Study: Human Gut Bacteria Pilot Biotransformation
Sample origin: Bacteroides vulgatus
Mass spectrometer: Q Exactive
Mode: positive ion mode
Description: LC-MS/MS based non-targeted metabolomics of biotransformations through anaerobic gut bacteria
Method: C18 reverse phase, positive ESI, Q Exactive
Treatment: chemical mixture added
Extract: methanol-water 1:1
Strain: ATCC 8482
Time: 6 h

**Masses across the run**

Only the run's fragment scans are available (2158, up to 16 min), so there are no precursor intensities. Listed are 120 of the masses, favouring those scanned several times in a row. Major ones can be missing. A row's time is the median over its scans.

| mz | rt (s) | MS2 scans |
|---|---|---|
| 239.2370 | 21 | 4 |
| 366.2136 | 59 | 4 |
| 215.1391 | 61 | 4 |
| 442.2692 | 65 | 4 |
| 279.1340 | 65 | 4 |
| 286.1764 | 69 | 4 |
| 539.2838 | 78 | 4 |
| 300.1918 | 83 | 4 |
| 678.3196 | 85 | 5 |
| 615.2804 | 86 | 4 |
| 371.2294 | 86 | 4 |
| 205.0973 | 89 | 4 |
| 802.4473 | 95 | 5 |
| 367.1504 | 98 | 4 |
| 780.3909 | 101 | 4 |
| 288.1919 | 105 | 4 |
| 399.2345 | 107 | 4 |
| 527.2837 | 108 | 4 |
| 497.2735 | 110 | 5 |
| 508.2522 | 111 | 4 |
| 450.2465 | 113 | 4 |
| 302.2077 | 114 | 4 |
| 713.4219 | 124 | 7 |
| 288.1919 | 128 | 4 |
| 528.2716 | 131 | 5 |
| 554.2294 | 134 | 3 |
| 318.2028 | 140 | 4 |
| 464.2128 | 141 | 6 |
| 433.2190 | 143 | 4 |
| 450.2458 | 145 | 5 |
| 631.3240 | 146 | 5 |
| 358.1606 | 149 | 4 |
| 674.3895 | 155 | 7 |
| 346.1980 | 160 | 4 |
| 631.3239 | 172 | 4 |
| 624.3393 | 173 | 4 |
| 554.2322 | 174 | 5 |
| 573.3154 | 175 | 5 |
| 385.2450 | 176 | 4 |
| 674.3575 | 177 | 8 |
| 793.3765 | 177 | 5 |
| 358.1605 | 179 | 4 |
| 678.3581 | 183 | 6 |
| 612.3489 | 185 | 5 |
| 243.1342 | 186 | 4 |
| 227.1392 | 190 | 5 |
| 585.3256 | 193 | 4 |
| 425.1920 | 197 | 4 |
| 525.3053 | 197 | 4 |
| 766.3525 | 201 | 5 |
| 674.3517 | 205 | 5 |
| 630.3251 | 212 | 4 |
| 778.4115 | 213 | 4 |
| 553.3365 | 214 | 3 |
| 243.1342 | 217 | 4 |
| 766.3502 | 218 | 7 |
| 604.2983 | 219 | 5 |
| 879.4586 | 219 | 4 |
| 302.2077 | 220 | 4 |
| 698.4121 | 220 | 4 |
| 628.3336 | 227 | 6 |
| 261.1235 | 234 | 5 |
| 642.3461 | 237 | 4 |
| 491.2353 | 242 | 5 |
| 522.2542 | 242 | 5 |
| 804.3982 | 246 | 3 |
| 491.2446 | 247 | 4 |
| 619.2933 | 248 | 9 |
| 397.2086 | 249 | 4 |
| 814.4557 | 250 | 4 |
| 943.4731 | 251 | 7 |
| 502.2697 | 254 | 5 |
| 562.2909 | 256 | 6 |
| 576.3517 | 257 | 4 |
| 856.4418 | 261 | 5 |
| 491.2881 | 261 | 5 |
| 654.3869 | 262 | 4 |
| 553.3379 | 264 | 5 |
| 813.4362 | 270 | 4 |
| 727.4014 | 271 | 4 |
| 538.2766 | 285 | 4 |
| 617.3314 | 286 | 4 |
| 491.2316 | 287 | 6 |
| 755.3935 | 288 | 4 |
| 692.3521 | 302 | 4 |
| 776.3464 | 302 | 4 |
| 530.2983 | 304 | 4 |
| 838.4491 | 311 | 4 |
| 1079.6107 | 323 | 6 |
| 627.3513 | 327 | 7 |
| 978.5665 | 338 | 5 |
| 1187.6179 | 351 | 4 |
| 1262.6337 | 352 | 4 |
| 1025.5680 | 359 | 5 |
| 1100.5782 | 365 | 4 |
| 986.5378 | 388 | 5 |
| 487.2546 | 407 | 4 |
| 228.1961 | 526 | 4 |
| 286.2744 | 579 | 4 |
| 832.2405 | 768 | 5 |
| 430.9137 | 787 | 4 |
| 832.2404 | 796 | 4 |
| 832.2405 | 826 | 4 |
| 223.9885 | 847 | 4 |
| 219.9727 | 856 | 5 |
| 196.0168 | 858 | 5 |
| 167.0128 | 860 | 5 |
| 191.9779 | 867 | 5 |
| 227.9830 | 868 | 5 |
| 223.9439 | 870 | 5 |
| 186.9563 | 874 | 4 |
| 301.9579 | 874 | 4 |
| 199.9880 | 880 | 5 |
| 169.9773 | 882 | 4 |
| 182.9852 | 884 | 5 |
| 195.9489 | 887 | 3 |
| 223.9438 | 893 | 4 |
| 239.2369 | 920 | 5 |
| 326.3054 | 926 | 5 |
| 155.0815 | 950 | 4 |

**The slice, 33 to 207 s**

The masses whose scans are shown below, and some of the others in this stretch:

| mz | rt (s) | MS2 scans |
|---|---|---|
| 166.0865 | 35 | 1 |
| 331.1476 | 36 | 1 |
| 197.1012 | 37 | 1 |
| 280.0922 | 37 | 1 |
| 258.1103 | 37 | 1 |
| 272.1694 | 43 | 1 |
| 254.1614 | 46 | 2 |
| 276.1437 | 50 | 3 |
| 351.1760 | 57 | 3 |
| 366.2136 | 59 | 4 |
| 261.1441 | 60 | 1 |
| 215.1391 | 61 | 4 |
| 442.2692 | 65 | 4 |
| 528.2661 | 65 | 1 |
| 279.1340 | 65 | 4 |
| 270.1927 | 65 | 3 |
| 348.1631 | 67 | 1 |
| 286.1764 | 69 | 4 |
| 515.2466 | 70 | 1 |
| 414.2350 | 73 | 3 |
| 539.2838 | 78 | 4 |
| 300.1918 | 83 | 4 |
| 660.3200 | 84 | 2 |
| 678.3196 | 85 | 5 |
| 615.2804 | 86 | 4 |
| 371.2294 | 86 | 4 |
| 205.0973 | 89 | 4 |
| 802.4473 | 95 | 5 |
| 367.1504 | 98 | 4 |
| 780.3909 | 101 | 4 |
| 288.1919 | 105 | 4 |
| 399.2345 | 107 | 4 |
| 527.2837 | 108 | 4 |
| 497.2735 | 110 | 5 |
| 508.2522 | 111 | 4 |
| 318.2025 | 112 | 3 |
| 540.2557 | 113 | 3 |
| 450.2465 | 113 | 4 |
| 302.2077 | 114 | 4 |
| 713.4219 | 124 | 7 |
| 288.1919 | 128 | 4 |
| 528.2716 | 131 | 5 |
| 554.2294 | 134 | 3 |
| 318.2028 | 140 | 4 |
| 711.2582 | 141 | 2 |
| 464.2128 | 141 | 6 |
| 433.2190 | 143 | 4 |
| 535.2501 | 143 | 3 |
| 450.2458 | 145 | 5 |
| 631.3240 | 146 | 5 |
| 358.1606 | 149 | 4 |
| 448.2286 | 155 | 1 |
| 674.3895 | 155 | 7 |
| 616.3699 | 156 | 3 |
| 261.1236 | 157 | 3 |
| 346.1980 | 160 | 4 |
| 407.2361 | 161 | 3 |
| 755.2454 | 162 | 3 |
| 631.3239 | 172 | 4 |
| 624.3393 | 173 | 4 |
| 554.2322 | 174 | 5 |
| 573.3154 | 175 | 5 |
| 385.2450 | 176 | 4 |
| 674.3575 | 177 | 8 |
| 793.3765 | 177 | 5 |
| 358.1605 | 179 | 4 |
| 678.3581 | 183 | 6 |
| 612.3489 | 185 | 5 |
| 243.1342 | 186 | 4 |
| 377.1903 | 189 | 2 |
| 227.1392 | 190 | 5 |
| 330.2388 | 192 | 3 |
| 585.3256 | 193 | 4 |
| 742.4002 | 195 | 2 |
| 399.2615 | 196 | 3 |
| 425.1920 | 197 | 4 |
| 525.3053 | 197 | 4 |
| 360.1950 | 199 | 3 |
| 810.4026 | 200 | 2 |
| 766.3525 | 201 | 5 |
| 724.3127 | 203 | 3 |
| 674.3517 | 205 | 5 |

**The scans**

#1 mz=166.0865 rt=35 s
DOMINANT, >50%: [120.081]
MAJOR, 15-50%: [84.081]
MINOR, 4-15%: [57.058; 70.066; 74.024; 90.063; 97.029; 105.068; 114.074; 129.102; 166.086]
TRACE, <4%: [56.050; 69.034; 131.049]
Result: Composition C9H12NO2+; not identified further.
Candidates, with the chance of each:
- Cinnamic acid, O=C(O)C=Cc1ccccc1 as [M+NH4]+ (0.28)
- Phenylalanine, NC(Cc1ccccc1)C(=O)O as [M+H]+ (0.09)
- none of these (0.63)

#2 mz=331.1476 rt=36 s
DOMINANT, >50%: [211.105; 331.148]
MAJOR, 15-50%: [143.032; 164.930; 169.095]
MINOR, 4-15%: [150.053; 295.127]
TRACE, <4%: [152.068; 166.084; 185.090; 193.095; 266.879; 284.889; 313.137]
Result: Fragment formulas: 211.105 C8H16N2NaO3+, 169.095 C6H14N2NaO2+, 150.053 C6H9NNaO2+, 143.032 C4H8NaO4+. Likely formula C12H24N2O7 ([M+Na]+, ion C12H24N2NaO7+).
Candidates for C12H24N2O7 [M+Na]+, with the chance of each:
- NCCCCC(NC(C=O)C(O)C(O)C(O)CO)C(=O)O (in silico) (0.09)
- NC(CCCCNC(C=O)C(O)C(O)C(O)CO)C(=O)O (0.07)
- NC(CCCCNC1OC(CO)C(O)C(O)C1O)C(=O)O (0.06)
- Glucoselysine, NC(CCCCNC1C(O)OC(CO)C(O)C1O)C(=O)O (0.05)
- none of these (0.73)

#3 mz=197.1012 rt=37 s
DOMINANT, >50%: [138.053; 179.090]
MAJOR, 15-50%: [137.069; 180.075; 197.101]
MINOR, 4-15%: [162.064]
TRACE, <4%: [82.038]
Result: Assigned ions: 180.075 C6H11N3NaO2+, 179.090 C6H12N4NaO+, 138.053 C5H9NNaO2+, 137.069 C5H10N2NaO+. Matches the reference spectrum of Arginine. Formula C6H14N4O2, ion [M+Na]+, structure N=C(N)NCCCC(N)C(=O)O. Belongs to Carboxylic acids and derivatives.

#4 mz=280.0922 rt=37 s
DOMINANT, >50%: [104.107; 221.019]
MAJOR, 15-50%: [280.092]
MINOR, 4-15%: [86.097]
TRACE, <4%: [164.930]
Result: [M+Na]+ of C8H20NO6P: Glycero-3-phosphocholine, C[N+](C)(C)CCOP(=O)([O-])OCC(O)CO. Likely class: Glycerophospholipids.
Candidates for C8H20NO6P [M+Na]+, with the chance of each:
- Glycero-3-phosphocholine, C[N+](C)(C)CCOP(=O)([O-])OCC(O)CO (0.98)
- none of these (0.02)

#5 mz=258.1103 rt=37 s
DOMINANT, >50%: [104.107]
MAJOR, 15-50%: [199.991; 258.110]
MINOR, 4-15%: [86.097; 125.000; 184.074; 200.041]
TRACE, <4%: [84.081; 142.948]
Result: Comes out with scan 4, and together they fit one molecule, C8H20NO6P, as [M+Na]+ there and [M+H]+ here. Glycero-3-phosphocholine, C8H20NO6P, [M+H]+, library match (level 2). SMILES C[N+](C)(C)CCOP(=O)([O-])OCC(O)CO. Class: Glycerophospholipids.

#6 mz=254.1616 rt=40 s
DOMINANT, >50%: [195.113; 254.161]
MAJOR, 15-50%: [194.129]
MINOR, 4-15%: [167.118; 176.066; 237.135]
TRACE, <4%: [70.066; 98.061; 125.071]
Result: Tentatively Verpacamide A, NC(N)=NCCCC1NC(=O)C2CCCN2C1=O or a related isomer (C11H19N5O2, [M+H]+). Likely class: Carboxylic acids and derivatives.

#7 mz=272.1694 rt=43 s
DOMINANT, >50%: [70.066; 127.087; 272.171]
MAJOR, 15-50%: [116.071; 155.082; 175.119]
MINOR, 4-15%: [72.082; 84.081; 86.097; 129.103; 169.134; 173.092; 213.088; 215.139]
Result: Likely formula C11H21N5O3 ([M+H]+, ion C11H22N5O3+).

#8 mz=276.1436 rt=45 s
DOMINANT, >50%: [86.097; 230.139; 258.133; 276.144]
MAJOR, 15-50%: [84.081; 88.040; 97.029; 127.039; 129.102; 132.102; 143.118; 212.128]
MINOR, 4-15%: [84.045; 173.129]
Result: Elutes with scan 6, and together they fit one molecule, C11H19N5O2, as [M+H]+ there and [M+Na]+ here. From this scan alone: Tentative composition C12H22NO6+.

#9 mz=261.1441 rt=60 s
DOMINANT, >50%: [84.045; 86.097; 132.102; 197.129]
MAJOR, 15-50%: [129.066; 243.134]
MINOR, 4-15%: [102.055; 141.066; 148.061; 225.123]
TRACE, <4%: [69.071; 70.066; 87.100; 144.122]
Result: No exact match. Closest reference: 2-(3-carboxypropanoylamino)-3-methylpentanoic acid, CCC(C)C(NC(=O)CCC(=O)O)C(=O)O ([M+H]+ 232.1179), shifted by +29.0265 (+CH3N). Ion C11H21N2O5+, neutral C11H20N2O5. The link is tentative.

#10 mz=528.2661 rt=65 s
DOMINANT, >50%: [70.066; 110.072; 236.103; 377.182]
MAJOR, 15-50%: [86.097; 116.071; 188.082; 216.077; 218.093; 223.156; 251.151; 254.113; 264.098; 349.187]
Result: Assigned ions: 254.113 C11H16N3O4+, 251.151 C12H19N4O2+, 236.103 C11H14N3O3+, 188.082 C10H10N3O+, 110.072 C5H8N3+, 70.066 C4H8N+. Likely formula C23H37N5O9 ([M+H]+, ion C23H38N5O9+). Likely class: Carboxylic acids and derivatives.
Candidates for C23H37N5O9 [M+H]+, with the chance of each:
- CC(C)CC(NC(=O)C(Cc1cnc[nH]1)NCC(=O)C(O)C(O)C(O)CO)C(=O)N1CCCC1C(=O)O (in silico) (0.15)
- CCC(C)C(NC(=O)C(Cc1cnc[nH]1)NCC(=O)C(O)C(O)C(O)CO)C(=O)N1CCCC1C(=O)O (in silico) (0.05)
- none of these (0.80)

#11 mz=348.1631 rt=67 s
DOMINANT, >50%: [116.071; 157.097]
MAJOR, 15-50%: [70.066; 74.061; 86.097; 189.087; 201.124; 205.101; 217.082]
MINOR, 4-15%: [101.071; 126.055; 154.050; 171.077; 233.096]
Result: Small ions: 157.097 C7H13N2O2+, 116.071 C5H10NO2+, 86.097 C5H12N+, 74.061 C3H8NO+, 70.066 C4H8N+. Often a marker: 86.097 (leucine or isoleucine immonium), 70.066 (proline immonium); isomers are possible.

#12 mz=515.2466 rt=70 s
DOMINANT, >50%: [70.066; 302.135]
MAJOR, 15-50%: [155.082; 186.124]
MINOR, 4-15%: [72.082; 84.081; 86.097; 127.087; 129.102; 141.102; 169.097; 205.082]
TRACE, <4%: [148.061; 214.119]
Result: Likely formula C21H34N6O9 ([M+H]+, ion C21H35N6O9+). Likely class: Carboxylic acids and derivatives.
Candidates for C21H34N6O9 [M+H]+, with the chance of each:
- CC(C)C(NC(=O)C(N)CC(N)=O)C(=O)N1CCCC1C(=O)NCC(=O)NC(CCC(=O)O)C(=O)O (in silico) (0.21)
- none of these (0.79)

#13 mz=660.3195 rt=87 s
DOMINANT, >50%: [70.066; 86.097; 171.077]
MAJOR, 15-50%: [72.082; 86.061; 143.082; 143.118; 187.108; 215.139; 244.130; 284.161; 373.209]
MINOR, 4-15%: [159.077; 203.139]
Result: Likely formula C27H45N7O12 ([M+H]+, ion C27H46N7O12+). A better scan would help confirm this.

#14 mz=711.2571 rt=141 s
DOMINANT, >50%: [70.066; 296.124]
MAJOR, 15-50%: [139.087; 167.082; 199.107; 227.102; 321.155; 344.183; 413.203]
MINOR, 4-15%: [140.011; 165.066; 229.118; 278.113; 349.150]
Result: Formula only (level 4): C27H42N4O18, [M+H]+.

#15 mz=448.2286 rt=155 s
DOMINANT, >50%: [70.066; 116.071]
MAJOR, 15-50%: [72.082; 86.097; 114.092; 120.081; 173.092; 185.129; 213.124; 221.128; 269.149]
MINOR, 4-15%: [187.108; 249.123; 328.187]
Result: Likely formula C19H33N3O9 ([M+H]+, ion C19H34N3O9+). Likely class: Carboxylic acids and derivatives.

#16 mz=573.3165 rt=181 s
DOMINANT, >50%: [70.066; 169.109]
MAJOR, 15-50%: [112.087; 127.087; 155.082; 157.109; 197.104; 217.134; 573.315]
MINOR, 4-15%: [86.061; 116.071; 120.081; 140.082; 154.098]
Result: Fragments: 169.109 C7H13N4O+, 112.087 C5H10N3+, 70.066 C4H8N+. Tentatively NC(N)=NCCCC(N)C(=O)NCC(=O)N1CCCC1C(=O)NC(Cc1ccccc1)C(=O)N1CCCC1C(=O)O or a related isomer (C27H40N8O6, [M+H]+). Likely class: Polypeptides.
Candidates for C27H40N8O6 [M+H]+, with the chance of each:
- NC(N)=NCCCC(N)C(=O)NCC(=O)N1CCCC1C(=O)NC(Cc1ccccc1)C(=O)N1CCCC1C(=O)O (0.14)
- none of these (0.86)

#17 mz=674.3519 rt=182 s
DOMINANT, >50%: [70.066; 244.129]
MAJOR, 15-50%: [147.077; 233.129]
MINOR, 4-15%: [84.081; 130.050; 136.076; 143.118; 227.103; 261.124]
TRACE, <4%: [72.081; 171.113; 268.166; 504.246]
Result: Tentatively CC(N)C(=O)NC(C(=O)N1CCCC1C(=O)NC(Cc1ccc(O)cc1)C(=O)N1CCCC1C(=O)NC(CCC(N)=O)C(=O)O)C(C)C or a related isomer (C32H47N7O9, [M+H]+). Likely class: Carboxylic acids and derivatives.

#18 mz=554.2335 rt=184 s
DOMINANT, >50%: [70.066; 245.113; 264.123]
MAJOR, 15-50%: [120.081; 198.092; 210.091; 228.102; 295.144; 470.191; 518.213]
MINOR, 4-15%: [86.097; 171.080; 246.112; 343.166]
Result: Precursor loses 2 H2O to 518.213. Tentative composition C25H36N3O11+. A better scan would help confirm this.

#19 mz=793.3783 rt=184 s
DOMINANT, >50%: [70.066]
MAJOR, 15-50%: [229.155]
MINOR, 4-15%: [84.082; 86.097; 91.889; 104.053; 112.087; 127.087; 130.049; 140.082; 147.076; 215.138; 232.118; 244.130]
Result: Tentative composition C32H57N8O13S+.

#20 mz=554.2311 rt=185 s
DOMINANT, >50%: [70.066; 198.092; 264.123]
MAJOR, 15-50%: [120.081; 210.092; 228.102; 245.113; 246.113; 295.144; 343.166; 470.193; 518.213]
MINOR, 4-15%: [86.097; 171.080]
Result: Small ions: 120.081 C8H10N+, 86.097 C5H12N+, 70.066 C4H8N+. Often a marker: 120.081 (phenylalanine immonium), 70.066 (proline immonium); isomers are possible.

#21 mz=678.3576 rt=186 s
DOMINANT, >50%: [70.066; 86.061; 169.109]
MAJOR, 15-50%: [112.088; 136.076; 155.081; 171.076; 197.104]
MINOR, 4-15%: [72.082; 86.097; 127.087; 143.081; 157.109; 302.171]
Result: Tentative composition C30H48N9O9+.
Candidates for C30H47N9O9 [M+H]+, with the chance of each:
- CC(C)CC(NC(=O)CNC(=O)C1CC(O)CN1C(=O)C(Cc1ccc(O)cc1)NC(=O)CNC(=O)C(N)CCCNC(=N)N)C(=O)O (in silico) (0.11)
- none of these (0.89)

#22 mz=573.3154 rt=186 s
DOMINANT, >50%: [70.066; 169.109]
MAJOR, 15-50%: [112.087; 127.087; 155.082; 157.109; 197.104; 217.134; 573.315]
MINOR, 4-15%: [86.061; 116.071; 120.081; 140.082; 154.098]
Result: Tentatively NC(N)=NCCCC(N)C(=O)NCC(=O)N1CCCC1C(=O)NC(Cc1ccccc1)C(=O)N1CCCC1C(=O)O or a related isomer (C27H40N8O6, [M+H]+). Likely class: Polypeptides.
Candidates for C27H40N8O6 [M+H]+, with the chance of each:
- NC(N)=NCCCC(N)C(=O)NCC(=O)N1CCCC1C(=O)NC(Cc1ccccc1)C(=O)N1CCCC1C(=O)O (0.14)
- none of these (0.86)

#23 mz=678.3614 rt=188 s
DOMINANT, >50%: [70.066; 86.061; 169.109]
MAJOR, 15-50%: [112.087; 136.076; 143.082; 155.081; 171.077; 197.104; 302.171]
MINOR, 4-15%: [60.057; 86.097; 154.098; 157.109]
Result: Fragment formulas: 197.104 C8H13N4O2+, 171.077 C7H11N2O3+, 169.109 C7H13N4O+, 136.076 C8H10NO+, 86.061 C4H8NO+, 70.066 C4H8N+. Tentative composition C30H48N9O9+.
Candidates for C30H47N9O9 [M+H]+, with the chance of each:
- CC(C)CC(NC(=O)CNC(=O)C1CC(O)CN1C(=O)C(Cc1ccc(O)cc1)NC(=O)CNC(=O)C(N)CCCNC(=N)N)C(=O)O (in silico) (0.11)
- none of these (0.89)

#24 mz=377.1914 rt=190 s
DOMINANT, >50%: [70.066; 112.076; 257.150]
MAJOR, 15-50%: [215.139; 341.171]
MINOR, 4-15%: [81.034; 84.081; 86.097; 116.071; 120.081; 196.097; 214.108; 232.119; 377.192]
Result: Precursor loses 2 H2O to 341.171, C6H10O5 to 215.139. Small ions: 120.081 C8H10N+, 112.076 C6H10NO+, 86.097 C5H12N+, 84.081 C5H10N+, 81.034 C5H5O+.

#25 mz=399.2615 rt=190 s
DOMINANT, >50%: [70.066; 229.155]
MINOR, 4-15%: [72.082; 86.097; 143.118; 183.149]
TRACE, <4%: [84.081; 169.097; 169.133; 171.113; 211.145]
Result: Tentatively CCC(C)C(NC(=O)C1CCCN1C(=O)C(NC(=O)C(C)N)C(C)C)C(=O)O or a related isomer (C19H34N4O5, [M+H]+).
Candidates for C19H34N4O5 [M+H]+, with the chance of each:
- CCC(C)C(NC(=O)C1CCCN1C(=O)C(NC(=O)C(C)N)C(C)C)C(=O)O (0.36)
- CC(C)CC(NC(=O)C1CCCN1C(=O)C(NC(=O)C(C)N)C(C)C)C(=O)O (in silico) (0.03)
- none of these (0.61)

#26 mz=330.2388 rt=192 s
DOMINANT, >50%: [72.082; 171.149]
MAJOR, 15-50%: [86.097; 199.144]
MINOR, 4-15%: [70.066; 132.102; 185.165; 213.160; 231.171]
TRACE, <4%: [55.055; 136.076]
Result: Fragment formulas: 171.149 C9H19N2O+, 72.082 C4H10N+. Likely formula C16H31N3O4 ([M+H]+, ion C16H32N3O4+).
Candidates for C16H31N3O4 [M+H]+, with the chance of each:
- Val-Val-Leu, CC(C)CC(NC(=O)C(NC(=O)C(N)C(C)C)C(C)C)C(=O)O (0.29)
- Val-Val-Ile, CCC(C)C(NC(=O)C(NC(=O)C(N)C(C)C)C(C)C)C(=O)O (0.18)
- none of these (0.53)

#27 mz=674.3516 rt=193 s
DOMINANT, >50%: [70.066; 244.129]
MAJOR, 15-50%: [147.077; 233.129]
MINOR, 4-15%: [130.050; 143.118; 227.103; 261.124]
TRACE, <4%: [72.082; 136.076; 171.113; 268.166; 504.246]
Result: Peaks explained: 244.129 C10H18N3O4+, 70.066 C4H8N+. Tentatively CC(N)C(=O)NC(C(=O)N1CCCC1C(=O)NC(Cc1ccc(O)cc1)C(=O)N1CCCC1C(=O)NC(CCC(N)=O)C(=O)O)C(C)C or a related isomer (C32H47N7O9, [M+H]+). Likely class: Carboxylic acids and derivatives.

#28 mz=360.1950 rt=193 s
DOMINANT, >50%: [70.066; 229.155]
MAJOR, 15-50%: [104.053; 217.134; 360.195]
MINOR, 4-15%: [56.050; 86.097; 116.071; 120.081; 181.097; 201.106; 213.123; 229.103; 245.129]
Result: Assigned product ions: 229.155 C11H21N2O3+, 217.134 C13H17N2O+, 201.106 C9H17N2OS+, 104.053 C4H10NS+, 70.066 C4H8N+, 56.050 C3H6N+. Likely formula C16H29N3O4S ([M+H]+, ion C16H30N3O4S+). Likely class: Carboxylic acids and derivatives.
Candidates for C16H29N3O4S [M+H]+, with the chance of each:
- Met-Pro-Leu, CSCCC(N)C(=O)N1CCCC1C(=O)NC(CC(C)C)C(=O)O (0.20)
- Met-Pro-Ile, CCC(C)C(NC(=O)C1CCCN1C(=O)C(N)CCSC)C(=O)O (0.17)
- none of these (0.63)

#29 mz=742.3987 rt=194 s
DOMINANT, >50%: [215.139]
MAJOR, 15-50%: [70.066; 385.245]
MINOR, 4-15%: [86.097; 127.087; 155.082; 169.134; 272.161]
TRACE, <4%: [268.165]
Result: Small ions: 155.082 C7H11N2O2+, 127.087 C6H11N2O+, 86.097 C5H12N+, 70.066 C4H8N+. Often a marker: 70.066 (proline immonium); isomers are possible.

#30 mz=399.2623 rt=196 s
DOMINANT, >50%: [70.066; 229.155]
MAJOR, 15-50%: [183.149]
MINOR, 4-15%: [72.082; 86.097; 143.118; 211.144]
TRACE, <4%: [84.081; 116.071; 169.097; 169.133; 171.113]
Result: Assigned product ions: 229.155 C11H21N2O3+, 183.149 C10H19N2O+, 70.066 C4H8N+. Tentatively CCC(C)C(NC(=O)C1CCCN1C(=O)C(NC(=O)C(C)N)C(C)C)C(=O)O or a related isomer (C19H34N4O5, [M+H]+).
Candidates for C19H34N4O5 [M+H]+, with the chance of each:
- CCC(C)C(NC(=O)C1CCCN1C(=O)C(NC(=O)C(C)N)C(C)C)C(=O)O (0.36)
- CC(C)CC(NC(=O)C1CCCN1C(=O)C(NC(=O)C(C)N)C(C)C)C(=O)O (in silico) (0.03)
- none of these (0.61)

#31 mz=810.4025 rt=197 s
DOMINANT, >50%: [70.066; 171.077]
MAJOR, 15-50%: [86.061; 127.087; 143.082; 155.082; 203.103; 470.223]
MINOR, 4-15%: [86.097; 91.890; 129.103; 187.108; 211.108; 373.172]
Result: Small ions: 171.077 C7H11N2O3+, 155.082 C7H11N2O2+, 143.082 C6H11N2O2+, 127.087 C6H11N2O+, 86.061 C4H8NO+.

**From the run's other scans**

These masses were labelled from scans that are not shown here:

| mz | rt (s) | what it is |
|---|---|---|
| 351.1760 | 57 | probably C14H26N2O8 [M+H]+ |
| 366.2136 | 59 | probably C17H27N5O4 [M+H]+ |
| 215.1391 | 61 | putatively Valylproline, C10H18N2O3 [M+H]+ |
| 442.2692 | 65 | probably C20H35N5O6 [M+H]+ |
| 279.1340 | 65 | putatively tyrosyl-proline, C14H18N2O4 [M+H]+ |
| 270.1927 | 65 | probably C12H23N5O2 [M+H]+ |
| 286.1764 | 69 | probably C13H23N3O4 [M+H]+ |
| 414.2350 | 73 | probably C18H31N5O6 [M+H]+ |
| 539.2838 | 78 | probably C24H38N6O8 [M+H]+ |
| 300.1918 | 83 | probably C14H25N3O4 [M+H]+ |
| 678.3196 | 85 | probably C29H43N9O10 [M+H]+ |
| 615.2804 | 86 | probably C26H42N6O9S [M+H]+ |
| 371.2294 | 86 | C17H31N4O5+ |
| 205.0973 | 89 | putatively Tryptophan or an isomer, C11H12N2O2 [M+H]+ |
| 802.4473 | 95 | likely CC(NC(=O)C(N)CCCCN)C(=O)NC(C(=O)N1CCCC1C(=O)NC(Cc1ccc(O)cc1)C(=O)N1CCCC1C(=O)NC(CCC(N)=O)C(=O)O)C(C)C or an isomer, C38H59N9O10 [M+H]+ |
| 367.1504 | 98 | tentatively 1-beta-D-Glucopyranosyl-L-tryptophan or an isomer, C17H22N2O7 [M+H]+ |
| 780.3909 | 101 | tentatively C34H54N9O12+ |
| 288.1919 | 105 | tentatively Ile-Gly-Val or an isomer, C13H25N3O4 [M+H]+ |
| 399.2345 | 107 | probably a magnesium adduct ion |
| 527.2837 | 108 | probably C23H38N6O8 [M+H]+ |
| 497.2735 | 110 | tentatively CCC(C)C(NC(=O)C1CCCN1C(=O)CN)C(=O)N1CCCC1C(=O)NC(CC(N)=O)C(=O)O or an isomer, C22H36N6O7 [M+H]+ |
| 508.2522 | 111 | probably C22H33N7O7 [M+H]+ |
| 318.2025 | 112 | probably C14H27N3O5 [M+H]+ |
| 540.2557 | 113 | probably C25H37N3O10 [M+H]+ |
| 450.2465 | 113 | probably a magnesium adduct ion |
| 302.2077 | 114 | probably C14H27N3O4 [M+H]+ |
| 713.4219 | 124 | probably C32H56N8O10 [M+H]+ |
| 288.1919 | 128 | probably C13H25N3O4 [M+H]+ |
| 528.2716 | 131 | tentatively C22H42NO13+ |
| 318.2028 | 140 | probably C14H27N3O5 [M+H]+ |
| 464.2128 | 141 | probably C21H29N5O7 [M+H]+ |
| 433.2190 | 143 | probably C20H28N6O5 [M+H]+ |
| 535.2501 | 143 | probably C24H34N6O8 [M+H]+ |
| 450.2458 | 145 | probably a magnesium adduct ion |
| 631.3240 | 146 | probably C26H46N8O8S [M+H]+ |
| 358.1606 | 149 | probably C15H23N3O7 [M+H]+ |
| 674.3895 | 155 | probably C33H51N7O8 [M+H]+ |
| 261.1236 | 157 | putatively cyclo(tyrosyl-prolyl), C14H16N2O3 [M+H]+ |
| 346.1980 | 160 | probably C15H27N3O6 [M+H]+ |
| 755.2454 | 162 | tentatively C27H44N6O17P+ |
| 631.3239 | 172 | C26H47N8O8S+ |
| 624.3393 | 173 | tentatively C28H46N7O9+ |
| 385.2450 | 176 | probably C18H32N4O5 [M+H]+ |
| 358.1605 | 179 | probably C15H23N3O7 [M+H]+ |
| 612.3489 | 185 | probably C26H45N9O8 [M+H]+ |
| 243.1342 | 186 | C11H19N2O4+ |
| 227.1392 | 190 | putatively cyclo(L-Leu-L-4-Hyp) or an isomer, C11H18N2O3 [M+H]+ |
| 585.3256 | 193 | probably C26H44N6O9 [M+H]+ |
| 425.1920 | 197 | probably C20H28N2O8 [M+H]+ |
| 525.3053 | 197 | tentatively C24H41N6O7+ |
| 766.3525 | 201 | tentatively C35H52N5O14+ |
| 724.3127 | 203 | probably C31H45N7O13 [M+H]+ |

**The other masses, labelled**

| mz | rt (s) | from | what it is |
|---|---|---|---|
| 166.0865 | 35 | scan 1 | C9H12NO2+ |
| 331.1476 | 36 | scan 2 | probably C12H24N2O7 [M+Na]+ |
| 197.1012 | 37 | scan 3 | putatively Arginine, C6H14N4O2 [M+Na]+ |
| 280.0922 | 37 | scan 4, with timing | probably [M+Na]+ of the molecule that gives 258.1103 (putatively Glycero-3-phosphocholine) |
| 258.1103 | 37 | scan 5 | putatively Glycero-3-phosphocholine, C8H20NO6P [M+H]+ |
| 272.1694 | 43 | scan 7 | probably C11H21N5O3 [M+H]+ |
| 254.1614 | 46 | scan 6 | tentatively Verpacamide A or an isomer, C11H19N5O2 [M+H]+ |
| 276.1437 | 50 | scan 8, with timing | tentatively C12H22NO6+, though it may just be [M+Na]+ of the molecule that gives 254.1614 (tentatively Verpacamide A or an isomer) |
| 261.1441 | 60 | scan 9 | probably C11H20N2O5 [M+H]+ |
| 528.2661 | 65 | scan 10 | probably C23H37N5O9 [M+H]+ |
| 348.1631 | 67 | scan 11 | unlabelled |
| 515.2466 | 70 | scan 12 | probably C21H34N6O9 [M+H]+ |
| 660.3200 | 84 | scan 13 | probably C27H45N7O12 [M+H]+ |
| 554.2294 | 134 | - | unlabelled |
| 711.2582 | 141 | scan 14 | probably C27H42N4O18 [M+H]+ |
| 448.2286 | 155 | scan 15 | probably C19H33N3O9 [M+H]+ |
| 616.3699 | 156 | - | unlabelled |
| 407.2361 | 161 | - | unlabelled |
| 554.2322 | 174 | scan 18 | tentatively C25H36N3O11+ |
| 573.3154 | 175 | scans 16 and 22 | tentatively NC(N)=NCCCC(N)C(=O)NCC(=O)N1CCCC1C(=O)NC(Cc1ccccc1)C(=O)N1CCCC1C(=O)O or an isomer, C27H40N8O6 [M+H]+ |
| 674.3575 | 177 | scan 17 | tentatively CC(N)C(=O)NC(C(=O)N1CCCC1C(=O)NC(Cc1ccc(O)cc1)C(=O)N1CCCC1C(=O)NC(CCC(N)=O)C(=O)O)C(C)C or an isomer, C32H47N7O9 [M+H]+ |
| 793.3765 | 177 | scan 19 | tentatively C32H57N8O13S+ |
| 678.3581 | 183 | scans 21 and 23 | tentatively C30H48N9O9+ |
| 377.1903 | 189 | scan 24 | unlabelled |
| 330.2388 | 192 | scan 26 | probably C16H31N3O4 [M+H]+ |
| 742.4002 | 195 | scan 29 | unlabelled |
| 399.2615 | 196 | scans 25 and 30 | tentatively CCC(C)C(NC(=O)C1CCCN1C(=O)C(NC(=O)C(C)N)C(C)C)C(=O)O or an isomer, C19H34N4O5 [M+H]+ |
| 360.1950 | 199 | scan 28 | probably C16H29N3O4S [M+H]+ |
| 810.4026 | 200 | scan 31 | unlabelled |
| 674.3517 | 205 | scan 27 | tentatively CC(N)C(=O)NC(C(=O)N1CCCC1C(=O)NC(Cc1ccc(O)cc1)C(=O)N1CCCC1C(=O)NC(CCC(N)=O)C(=O)O)C(C)C or an isomer, C32H47N7O9 [M+H]+ |

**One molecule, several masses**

- At 37 s, 2 masses probably come from one molecule, putatively Glycero-3-phosphocholine (C8H20NO6P): 258.1103 [M+H]+ and 280.0922 [M+Na]+.